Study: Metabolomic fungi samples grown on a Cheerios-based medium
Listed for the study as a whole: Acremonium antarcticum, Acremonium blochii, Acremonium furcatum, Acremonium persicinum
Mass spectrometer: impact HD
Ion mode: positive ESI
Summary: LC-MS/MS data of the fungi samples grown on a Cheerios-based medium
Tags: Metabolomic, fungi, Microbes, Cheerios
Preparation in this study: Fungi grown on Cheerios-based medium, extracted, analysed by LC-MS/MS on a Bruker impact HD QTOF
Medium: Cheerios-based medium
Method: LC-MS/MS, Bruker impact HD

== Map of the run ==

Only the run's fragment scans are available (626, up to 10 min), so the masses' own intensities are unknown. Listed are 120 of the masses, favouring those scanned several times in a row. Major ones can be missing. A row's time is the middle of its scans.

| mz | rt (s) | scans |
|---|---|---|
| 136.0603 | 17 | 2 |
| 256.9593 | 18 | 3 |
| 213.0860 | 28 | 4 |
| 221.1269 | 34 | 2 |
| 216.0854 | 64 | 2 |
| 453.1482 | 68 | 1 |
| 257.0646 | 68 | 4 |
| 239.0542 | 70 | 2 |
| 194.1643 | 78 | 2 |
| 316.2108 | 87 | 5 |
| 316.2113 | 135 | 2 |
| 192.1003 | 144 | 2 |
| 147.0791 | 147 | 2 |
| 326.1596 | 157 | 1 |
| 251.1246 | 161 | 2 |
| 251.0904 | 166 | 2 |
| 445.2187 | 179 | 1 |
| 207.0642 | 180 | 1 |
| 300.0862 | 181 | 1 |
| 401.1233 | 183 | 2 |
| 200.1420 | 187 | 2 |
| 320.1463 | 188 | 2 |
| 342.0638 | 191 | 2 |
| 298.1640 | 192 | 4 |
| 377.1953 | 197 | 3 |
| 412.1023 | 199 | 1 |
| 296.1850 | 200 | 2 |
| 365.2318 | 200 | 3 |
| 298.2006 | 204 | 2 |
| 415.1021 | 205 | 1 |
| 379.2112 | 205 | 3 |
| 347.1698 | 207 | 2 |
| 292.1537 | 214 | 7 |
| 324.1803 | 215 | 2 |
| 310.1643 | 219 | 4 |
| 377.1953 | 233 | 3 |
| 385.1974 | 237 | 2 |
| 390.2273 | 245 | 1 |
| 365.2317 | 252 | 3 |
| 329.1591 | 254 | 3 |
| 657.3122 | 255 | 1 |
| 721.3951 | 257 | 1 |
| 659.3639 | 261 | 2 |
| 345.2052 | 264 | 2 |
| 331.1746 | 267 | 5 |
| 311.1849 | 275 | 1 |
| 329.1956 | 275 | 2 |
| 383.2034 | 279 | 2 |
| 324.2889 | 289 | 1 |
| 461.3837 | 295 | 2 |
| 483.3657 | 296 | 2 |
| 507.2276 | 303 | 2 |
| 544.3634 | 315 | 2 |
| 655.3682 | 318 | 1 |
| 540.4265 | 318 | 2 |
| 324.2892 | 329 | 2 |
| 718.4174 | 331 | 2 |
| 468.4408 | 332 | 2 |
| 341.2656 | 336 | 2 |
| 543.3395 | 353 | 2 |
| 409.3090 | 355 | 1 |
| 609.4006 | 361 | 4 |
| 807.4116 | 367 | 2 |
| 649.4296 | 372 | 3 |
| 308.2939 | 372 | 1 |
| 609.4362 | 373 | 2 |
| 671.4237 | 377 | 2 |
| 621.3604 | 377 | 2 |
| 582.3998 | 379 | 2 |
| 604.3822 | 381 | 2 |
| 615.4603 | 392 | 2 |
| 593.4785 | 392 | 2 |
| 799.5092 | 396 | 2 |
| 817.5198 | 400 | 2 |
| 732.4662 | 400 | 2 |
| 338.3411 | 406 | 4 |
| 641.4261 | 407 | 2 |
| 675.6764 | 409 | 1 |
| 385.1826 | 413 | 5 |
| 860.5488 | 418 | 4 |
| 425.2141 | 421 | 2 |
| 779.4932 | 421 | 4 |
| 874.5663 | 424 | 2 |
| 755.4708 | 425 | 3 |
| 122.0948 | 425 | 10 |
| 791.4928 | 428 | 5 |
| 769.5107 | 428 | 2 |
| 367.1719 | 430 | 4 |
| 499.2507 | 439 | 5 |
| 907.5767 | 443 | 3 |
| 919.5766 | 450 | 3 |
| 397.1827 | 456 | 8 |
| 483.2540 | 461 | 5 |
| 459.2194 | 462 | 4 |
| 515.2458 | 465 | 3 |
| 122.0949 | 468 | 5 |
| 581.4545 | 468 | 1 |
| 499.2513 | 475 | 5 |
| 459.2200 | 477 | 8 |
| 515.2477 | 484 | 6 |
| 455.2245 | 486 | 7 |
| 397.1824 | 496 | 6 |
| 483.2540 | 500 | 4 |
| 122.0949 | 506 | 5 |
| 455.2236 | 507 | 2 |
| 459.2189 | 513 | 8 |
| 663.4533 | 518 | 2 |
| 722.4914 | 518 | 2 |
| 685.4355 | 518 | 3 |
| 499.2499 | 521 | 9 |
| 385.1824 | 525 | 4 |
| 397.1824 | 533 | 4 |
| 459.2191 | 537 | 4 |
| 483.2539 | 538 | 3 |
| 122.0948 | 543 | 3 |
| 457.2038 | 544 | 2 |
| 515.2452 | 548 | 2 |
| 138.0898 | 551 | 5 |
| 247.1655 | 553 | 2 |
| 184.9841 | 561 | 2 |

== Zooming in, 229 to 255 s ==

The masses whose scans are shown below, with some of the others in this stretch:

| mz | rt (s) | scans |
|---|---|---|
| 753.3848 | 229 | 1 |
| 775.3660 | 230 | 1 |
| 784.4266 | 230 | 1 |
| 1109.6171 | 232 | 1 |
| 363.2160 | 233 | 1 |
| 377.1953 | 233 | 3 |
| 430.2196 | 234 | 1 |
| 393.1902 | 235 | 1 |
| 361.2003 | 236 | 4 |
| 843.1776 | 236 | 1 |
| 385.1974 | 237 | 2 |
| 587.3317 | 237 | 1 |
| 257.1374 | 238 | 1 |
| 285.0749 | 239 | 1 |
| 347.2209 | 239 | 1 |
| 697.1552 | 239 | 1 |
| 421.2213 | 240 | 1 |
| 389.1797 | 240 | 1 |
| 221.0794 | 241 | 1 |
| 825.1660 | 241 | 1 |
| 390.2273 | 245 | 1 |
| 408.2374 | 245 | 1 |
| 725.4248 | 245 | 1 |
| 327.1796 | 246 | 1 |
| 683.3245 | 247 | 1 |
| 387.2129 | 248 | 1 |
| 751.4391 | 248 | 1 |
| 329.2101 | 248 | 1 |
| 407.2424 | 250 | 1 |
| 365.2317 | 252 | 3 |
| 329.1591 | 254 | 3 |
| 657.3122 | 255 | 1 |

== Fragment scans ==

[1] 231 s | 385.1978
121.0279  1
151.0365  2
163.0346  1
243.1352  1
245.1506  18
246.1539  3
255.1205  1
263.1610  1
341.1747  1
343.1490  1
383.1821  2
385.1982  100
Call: Not annotated.

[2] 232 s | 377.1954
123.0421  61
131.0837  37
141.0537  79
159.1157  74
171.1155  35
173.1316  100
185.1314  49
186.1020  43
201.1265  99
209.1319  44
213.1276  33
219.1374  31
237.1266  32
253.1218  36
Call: Composition C21H29O6+; not identified further.
Peak assignments: m/z 186.1020 C13H14O+•; m/z 185.1314 C14H17+; m/z 173.1316 C13H17+; m/z 171.1155 C13H15+; m/z 159.1157 C12H15+; m/z 141.0537 C7H9O3+; m/z 131.0837 C10H11+

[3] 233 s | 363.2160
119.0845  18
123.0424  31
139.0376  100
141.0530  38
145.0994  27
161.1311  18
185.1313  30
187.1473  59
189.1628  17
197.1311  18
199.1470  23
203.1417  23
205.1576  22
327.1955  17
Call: Composition C21H31O5+; not identified further. Likely class: Naphthopyrans.
Peak assignments: m/z 205.1576 C14H21O+; m/z 203.1417 C14H19O+; m/z 199.1470 C15H19+; m/z 197.1311 C15H17+; m/z 189.1628 C14H21+; m/z 187.1473 C14H19+; m/z 185.1313 C14H17+; m/z 161.1311 C12H17+; m/z 145.0994 C11H13+; m/z 141.0530 C7H9O3+; m/z 139.0376 C7H7O3+; m/z 119.0845 C9H11+

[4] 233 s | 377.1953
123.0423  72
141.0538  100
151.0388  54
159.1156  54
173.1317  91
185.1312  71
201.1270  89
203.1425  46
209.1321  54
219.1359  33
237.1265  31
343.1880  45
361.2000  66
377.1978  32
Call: Tentatively CC1CC2=C(CC3C(C)(CCC4(O)C(C)(C)C5OC5C(=O)C34C)O2)C(=O)O1 or a related isomer (C21H28O6, [M+H]+).

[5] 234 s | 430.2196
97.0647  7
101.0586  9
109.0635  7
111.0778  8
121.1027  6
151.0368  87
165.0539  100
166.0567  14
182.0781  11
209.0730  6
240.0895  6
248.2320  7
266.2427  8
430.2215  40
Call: Likely Berkedrimane B, CC(=O)NC(C(=O)OC1CCC(C)(C)C2CC=C3C(=O)OCC3(O)C12C)C(C)C or a close isomer (C22H33NO6, [M+Na]+). Likely class: Naphthofurans. A better scan would help confirm this.
Peak assignments: m/z 165.0539 C9H9O3+; m/z 151.0368 C8H7O3+; m/z 111.0778 C5H12NaO+; m/z 109.0635 C7H9O+; m/z 101.0586 C5H9O2+; m/z 97.0647 C6H9O+

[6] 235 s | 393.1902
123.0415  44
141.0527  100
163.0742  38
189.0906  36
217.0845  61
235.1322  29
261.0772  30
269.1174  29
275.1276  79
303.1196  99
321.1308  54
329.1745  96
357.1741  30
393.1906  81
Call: No confident match or formula.

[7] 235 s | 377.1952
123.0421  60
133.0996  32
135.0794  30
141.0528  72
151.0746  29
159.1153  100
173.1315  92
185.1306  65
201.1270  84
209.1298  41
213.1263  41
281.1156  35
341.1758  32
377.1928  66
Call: Tentatively CC1CC2=C(CC3C(C)(CCC4(O)C(C)(C)C5OC5C(=O)C34C)O2)C(=O)O1 or a related isomer (C21H28O6, [M+H]+).
Ranked candidates for C21H28O6 [M+H]+: 0.24 CC1CC2=C(CC3C(C)(CCC4(O)C(C)(C)C5OC5C(=O)C34C)O2)C(=O)O1; 0.06 Talarolutin C, CC1CC(=O)C2=C(O1)OC1(C)CCC3(O)C(C)(C)C4OC4C(=O)C3(C)C1C2; 0.70 not listed
Peak assignments: m/z 377.1928 precursor; m/z 281.1156 C18H17O3+; m/z 213.1263 C15H17O+; m/z 209.1298 C16H17+; m/z 185.1306 C14H17+; m/z 173.1315 C13H17+; m/z 159.1153 C12H15+; m/z 151.0746 C9H11O2+; m/z 141.0528 C7H9O3+; m/z 135.0794 C9H11O+; m/z 133.0996 C10H13+

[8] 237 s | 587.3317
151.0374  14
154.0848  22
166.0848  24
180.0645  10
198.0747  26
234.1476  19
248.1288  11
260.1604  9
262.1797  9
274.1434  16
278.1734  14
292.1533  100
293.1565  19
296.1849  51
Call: Tentative formulas, best first: C32H47N2O8+, score 0.25. By mass alone: 154.0848 C8H12NO2+.

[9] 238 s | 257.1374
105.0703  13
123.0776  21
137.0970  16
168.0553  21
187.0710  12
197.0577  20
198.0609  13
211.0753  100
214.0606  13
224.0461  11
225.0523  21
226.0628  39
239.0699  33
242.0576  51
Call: No confident match or formula.

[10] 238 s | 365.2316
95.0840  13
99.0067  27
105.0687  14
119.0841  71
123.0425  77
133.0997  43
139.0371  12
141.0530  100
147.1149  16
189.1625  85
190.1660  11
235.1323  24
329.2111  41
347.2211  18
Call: Ion C21H33O5+, likely [M+H]+ of C21H32O5; structure open. Likely class: Naphthopyrans.
Ranked candidates for C21H32O5 [M+H]+: 0.31 Talarolutin B, CC1CC(=O)C2=C(O1)OC1(C)CCC3C(C)(C)C(O)CC(O)C3(C)C1C2; 0.20 CC1CC(=O)C2=C(O1)OC1(C)C(O)CC3C(C)(C)C(O)CCC3(C)C1C2; 0.49 not listed
Peak assignments: m/z 189.1625 C14H21+; m/z 147.1149 C11H15+; m/z 141.0530 C7H9O3+; m/z 139.0371 C7H7O3+; m/z 133.0997 C10H13+; m/z 119.0841 C9H11+; m/z 105.0687 C8H9+; m/z 99.0067 C4H3O3+; m/z 95.0840 C7H11+

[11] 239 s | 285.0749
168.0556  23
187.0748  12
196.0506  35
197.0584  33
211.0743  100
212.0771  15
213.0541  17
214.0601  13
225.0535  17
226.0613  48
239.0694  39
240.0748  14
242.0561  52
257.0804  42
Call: Ion C16H13O5+, likely [M+H]+ of C16H12O5; structure open.
Peak assignments: m/z 242.0561 C14H10O4+•; m/z 226.0613 C14H10O3+•; m/z 214.0601 C13H10O3+•; m/z 211.0743 C14H11O2+ (C2H2O3 lost); m/z 197.0584 C13H9O2+ (C3H4O3 lost); m/z 196.0506 C13H8O2+•; m/z 168.0556 C12H8O+•

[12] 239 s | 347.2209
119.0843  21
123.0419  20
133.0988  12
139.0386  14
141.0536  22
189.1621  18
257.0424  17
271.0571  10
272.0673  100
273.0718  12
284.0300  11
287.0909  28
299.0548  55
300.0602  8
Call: Composition C21H31O4+; not identified further. Some main peaks are unassigned, so the spectrum may be mixed.

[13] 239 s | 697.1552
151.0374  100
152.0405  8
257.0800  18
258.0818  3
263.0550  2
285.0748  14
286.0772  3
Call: Unknown.

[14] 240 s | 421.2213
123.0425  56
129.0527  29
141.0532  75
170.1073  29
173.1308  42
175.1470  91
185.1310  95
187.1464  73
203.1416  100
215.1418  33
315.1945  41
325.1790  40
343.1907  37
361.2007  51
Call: Ion C23H33O7+, likely [M+H]+ of C23H32O7; structure open.
Ranked candidates for C23H32O7 [M+H]+: 0.21 CC(=O)OC1C(O)C(=O)C2(C)C3CC4=C(OC(C)CC4=O)OC3(C)CCC2C1(C)C; 0.79 not listed
Peak assignments: m/z 215.1418 C15H19O+; m/z 203.1416 C14H19O+; m/z 187.1464 C14H19+; m/z 185.1310 C14H17+; m/z 175.1470 C13H19+; m/z 173.1308 C13H17+; m/z 170.1073 C13H14+•; m/z 141.0532 C7H9O3+; m/z 129.0527 C6H9O3+

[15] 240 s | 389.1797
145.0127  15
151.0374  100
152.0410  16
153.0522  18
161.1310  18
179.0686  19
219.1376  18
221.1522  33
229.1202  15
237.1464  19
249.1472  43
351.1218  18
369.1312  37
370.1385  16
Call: By mass alone: 161.1310 C12H17+.

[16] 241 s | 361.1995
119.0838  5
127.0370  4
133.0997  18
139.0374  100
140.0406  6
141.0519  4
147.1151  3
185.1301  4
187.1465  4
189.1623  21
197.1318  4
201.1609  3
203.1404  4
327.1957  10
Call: Ion C21H29O5+, likely [M+H]+ of C21H28O5; structure open.
Ranked candidates for C21H28O5 [M+H]+: 0.15 Cc1cc(=O)c2c(o1)OC1(C)CCC3C(C)(C)C(O)CC(=O)C3(C)C1C2; 0.85 not listed
Peak assignments: m/z 203.1404 C14H19O+; m/z 189.1623 C14H21+; m/z 187.1465 C14H19+; m/z 185.1301 C14H17+; m/z 139.0374 C7H7O3+; m/z 133.0997 C10H13+; m/z 119.0838 C9H11+

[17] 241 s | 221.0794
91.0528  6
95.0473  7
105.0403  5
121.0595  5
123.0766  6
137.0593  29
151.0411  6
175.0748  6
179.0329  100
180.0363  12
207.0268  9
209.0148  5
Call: Tentatively Eugenitin, COc1cc2oc(C)cc(=O)c2c(O)c1C or a related isomer (C12H12O4, [M+H]+). A better scan would help confirm this.
Ranked candidates for C12H12O4 [M+H]+: 0.26 Eugenitin, COc1cc2oc(C)cc(=O)c2c(O)c1C; 0.04 2,6-dimethyl-5-methoxyl-7-hydroxylchromone, COc1c(C)c(O)cc2oc(C)cc(=O)c12; 0.03 Isoeugenitin, COc1cc(O)c2c(=O)cc(C)oc2c1C; 0.67 not listed
Peak assignments: m/z 179.0329 C9H7O4+ (C3H6 lost); m/z 137.0593 C8H9O2+ (C4H4O2 lost); m/z 95.0473 C6H7O+; m/z 91.0528 C7H7+

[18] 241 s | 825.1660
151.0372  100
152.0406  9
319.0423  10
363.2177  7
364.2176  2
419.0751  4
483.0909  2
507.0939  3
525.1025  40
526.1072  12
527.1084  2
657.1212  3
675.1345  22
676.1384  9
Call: Best ion formula, uncertain: C42H33O18+.
Ranked candidates for C42H32O18 [M+H]+: 0.43 Diazaphilonic acid, Cc1cc(O)cc(O)c1C(=O)OC1(C)C(=O)C=C2C=C(C3C4=C(CC(C(=O)O)C3C(=O)O)OC=C3C(=O)C(C)(OC(=O)c5c(C)cc(O)cc5O)C(=O)C=C34)OC=C2C1=O; 0.12 Cc1cc(O)cc(O)c1C(=O)OC1(C)C(=O)C=C2C=C(C3C4=C(CC(C(=O)O)C3C(=O)O)OC=C3C(=O)C(C)(OC(=O)c5cc(O)cc(O)c5C)C(=O)C=C34)OC=C2C1=O; 0.45 not listed
Peak assignments: m/z 319.0423 C15H11O8+; m/z 151.0372 C8H7O3+

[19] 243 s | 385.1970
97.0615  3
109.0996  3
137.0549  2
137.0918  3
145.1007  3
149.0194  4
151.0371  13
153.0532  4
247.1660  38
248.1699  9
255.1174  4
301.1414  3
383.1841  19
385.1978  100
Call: By mass alone: 153.0532 C8H9O3+, 109.0996 C8H13+.

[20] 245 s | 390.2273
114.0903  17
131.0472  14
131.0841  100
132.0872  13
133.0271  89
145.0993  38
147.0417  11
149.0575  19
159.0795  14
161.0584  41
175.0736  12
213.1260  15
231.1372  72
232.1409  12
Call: Composition C22H32NO5+; not identified further.
Peak assignments: m/z 213.1260 C15H17O+; m/z 175.0736 C11H11O2+; m/z 161.0584 C10H9O2+; m/z 159.0795 C11H11O+; m/z 149.0575 C9H9O2+; m/z 147.0417 C9H7O2+; m/z 145.0993 C11H13+; m/z 133.0271 C8H5O2+; m/z 131.0841 C10H11+; m/z 131.0472 C9H7O+; m/z 114.0903 C6H12NO+

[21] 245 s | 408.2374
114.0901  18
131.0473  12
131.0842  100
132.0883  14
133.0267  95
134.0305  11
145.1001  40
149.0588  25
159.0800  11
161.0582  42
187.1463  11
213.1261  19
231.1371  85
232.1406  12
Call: Level 2: Berkedrimane B | C22H33NO6 | [M+H]+ | CC(=O)NC(C(=O)OC1CCC(C)(C)C2CC=C3C(=O)OCC3(O)C12C)C(C)C Stereochemistry is not determined.
Peak assignments: m/z 213.1261 C15H17O+; m/z 187.1463 C14H19+; m/z 161.0582 C10H9O2+; m/z 149.0588 C9H9O2+; m/z 145.1001 C11H13+; m/z 133.0267 C8H5O2+; m/z 131.0842 C10H11+; m/z 131.0473 C9H7O+; m/z 114.0901 C6H12NO+ from *C(NC(C)=O)C(C)C

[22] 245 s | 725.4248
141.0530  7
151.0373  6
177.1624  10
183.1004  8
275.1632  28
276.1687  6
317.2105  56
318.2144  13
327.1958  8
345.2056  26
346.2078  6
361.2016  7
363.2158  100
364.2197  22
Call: Best ion formula, uncertain: C42H61O10+. Another ion of the same compound would help confirm this.

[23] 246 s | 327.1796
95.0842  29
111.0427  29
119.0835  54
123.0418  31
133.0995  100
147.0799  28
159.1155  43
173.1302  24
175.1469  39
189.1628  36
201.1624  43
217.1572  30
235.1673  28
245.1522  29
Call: Ion C17H27O6+, likely [M+H]+ of C17H26O6; structure open.
Ranked candidates for C17H26O6 [M+H]+: 0.29 2-(1-carboxyundec-10-enyl)-5-oxooxolane-2-carboxylic acid, C=CCCCCCCCCC(C(=O)O)C1(C(=O)O)CCC(=O)O1; 0.04 CCCCCCC1C=CC(C(C)C(=O)O)C(C(=O)O)C1C(=O)O; 0.03 CCCCCCC1C=CC(CCC(=O)O)C(C(=O)O)C1C(=O)O; 0.64 not listed
Peak assignments: m/z 245.1522 C16H21O2+; m/z 235.1673 C15H23O2+ (C2H4O4 lost); m/z 217.1572 C15H21O+; m/z 201.1624 C15H21+; m/z 189.1628 C14H21+; m/z 175.1469 C13H19+; m/z 173.1302 C13H17+; m/z 159.1155 C12H15+; m/z 147.0799 C10H11O+; m/z 133.0995 C10H13+; m/z 119.0835 C9H11+; m/z 111.0427 C6H7O2+; m/z 95.0842 C7H11+

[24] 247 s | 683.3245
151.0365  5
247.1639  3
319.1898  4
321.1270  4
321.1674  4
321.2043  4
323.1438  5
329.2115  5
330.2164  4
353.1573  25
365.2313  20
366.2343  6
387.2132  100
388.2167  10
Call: Best ion formula, uncertain: C32H52NaO14+. Likely class: Steroids and steroid derivatives.
Peak assignments: m/z 387.2132 C23H31O5+; m/z 353.1573 C18H25O7+; m/z 323.1438 C15H24NaO6+

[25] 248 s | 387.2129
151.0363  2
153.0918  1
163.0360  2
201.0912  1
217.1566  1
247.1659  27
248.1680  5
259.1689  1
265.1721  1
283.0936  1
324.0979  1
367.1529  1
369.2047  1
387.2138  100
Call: Elutes with scan 10, and together they fit one molecule, C21H32O5, as [M+H]+ there and [M+Na]+ here. Without that clue: Unassigned.

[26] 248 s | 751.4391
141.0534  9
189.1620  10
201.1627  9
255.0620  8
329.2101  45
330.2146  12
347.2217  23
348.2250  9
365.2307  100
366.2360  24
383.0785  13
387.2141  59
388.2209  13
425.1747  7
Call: Elutes with scan 10, and the two masses fit one molecule, C21H32O5, as [M+H]+ there and [2M+Na]+ here. Going by this scan only: By mass alone: 141.0534 C7H9O3+.

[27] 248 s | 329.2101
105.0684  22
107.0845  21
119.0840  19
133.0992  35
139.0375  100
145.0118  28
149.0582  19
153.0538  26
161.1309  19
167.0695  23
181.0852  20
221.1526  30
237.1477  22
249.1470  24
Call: By mass alone: 161.1309 C12H17+, 153.0538 C8H9O3+, 139.0375 C7H7O3+, 133.0992 C10H13+, 119.0840 C9H11+, 107.0845 C8H11+, 105.0684 C8H9+.

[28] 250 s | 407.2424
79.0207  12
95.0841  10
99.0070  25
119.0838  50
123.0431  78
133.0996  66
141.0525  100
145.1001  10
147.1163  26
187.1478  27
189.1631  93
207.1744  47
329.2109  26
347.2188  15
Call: Ion C23H35O6+, likely [M+H]+ of C23H34O6; structure open.
Peak assignments: m/z 347.2188 C21H31O4+ (C2H4O2 lost); m/z 147.1163 C11H15+; m/z 145.1001 C11H13+; m/z 141.0525 C7H9O3+; m/z 133.0996 C10H13+; m/z 119.0838 C9H11+; m/z 99.0070 C4H3O3+; m/z 95.0841 C7H11+

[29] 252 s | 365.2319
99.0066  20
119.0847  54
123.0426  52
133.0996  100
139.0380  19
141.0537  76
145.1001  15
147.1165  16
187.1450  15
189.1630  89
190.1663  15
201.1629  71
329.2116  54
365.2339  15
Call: Composition C21H33O5+; not identified further. Likely class: Naphthopyrans.
Peak assignments: m/z 189.1630 C14H21+; m/z 145.1001 C11H13+; m/z 141.0537 C7H9O3+; m/z 139.0380 C7H7O3+; m/z 133.0996 C10H13+; m/z 119.0847 C9H11+; m/z 99.0066 C4H3O3+

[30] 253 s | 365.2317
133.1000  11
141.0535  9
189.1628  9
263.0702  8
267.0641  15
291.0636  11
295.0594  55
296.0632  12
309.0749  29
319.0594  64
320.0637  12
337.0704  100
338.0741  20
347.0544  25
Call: Best ion formula, uncertain: C21H33O5+. Some main peaks are unassigned, so the spectrum may be mixed.

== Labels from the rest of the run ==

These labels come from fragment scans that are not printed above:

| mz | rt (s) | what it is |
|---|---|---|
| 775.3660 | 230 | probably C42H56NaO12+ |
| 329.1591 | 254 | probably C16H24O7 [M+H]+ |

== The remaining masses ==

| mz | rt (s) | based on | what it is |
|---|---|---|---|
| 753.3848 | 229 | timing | probably [2M+H]+ of the molecule that gives 377.1953 (C21H28O6) |
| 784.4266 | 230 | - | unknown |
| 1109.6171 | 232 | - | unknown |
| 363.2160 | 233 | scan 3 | C21H31O5+ |
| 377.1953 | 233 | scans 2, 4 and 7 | tentatively CC1CC2=C(CC3C(C)(CCC4(O)C(C)(C)C5OC5C(=O)C34C)O2)C(=O)O1 or an isomer, C21H28O6 [M+H]+ |
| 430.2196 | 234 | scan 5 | likely Berkedrimane B or an isomer, C22H33NO6 [M+Na]+ |
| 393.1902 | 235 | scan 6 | unknown |
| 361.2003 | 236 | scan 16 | probably C21H28O5 [M+H]+ |
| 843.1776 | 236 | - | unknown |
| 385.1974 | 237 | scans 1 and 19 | unknown |
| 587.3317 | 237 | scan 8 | unknown |
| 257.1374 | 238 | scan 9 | unknown |
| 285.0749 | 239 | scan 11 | probably C16H12O5 [M+H]+ |
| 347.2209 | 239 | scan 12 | probably C21H31O4+ (the spectrum may be mixed) |
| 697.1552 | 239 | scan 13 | unknown |
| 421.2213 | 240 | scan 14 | probably C23H32O7 [M+H]+ |
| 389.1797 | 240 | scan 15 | unknown |
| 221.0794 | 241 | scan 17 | tentatively Eugenitin or an isomer, C12H12O4 [M+H]+ |
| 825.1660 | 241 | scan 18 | tentatively C42H33O18+ |
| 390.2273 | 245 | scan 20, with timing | probably [M+H-H2O]+ of the molecule that gives 408.2374 (putatively Berkedrimane B) |
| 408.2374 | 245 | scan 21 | putatively Berkedrimane B, C22H33NO6 [M+H]+ |
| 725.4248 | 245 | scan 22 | tentatively C42H61O10+ |
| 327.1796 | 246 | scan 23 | probably C17H26O6 [M+H]+ |
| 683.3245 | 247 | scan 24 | tentatively C32H52NaO14+ |
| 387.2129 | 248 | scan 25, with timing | probably [M+Na]+ of the molecule that gives 365.2317 (C21H32O5) |
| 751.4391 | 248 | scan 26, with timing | probably [2M+Na]+ of the molecule that gives 365.2317 (C21H32O5) |
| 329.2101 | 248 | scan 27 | unknown |
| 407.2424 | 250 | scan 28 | probably C23H34O6 [M+H]+ |
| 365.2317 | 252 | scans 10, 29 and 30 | probably C21H32O5 [M+H]+ |
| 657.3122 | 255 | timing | probably [2M+H]+ of the molecule that gives 329.1591 (C16H24O7) |

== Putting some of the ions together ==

- At 233 s, 2 masses probably come from one molecule, tentatively CC1CC2=C(CC3C(C)(CCC4(O)C(C)(C)C5OC5C(=O)C34C)O2)C(=O)O1 or an isomer (C21H28O6): 377.1953 [M+H]+ and 753.3848 [2M+H]+.
- At 245 s, 2 masses probably come from one molecule, putatively Berkedrimane B (C22H33NO6): 408.2374 [M+H]+ and 390.2273 [M+H-H2O]+.
- At 252 s, 3 masses probably come from one molecule, C21H32O5: 365.2317 [M+H]+, 387.2129 [M+Na]+ and 751.4391 [2M+Na]+.
- At 254 s, 2 masses probably come from one molecule, C16H24O7: 329.1591 [M+H]+ and 657.3122 [2M+H]+.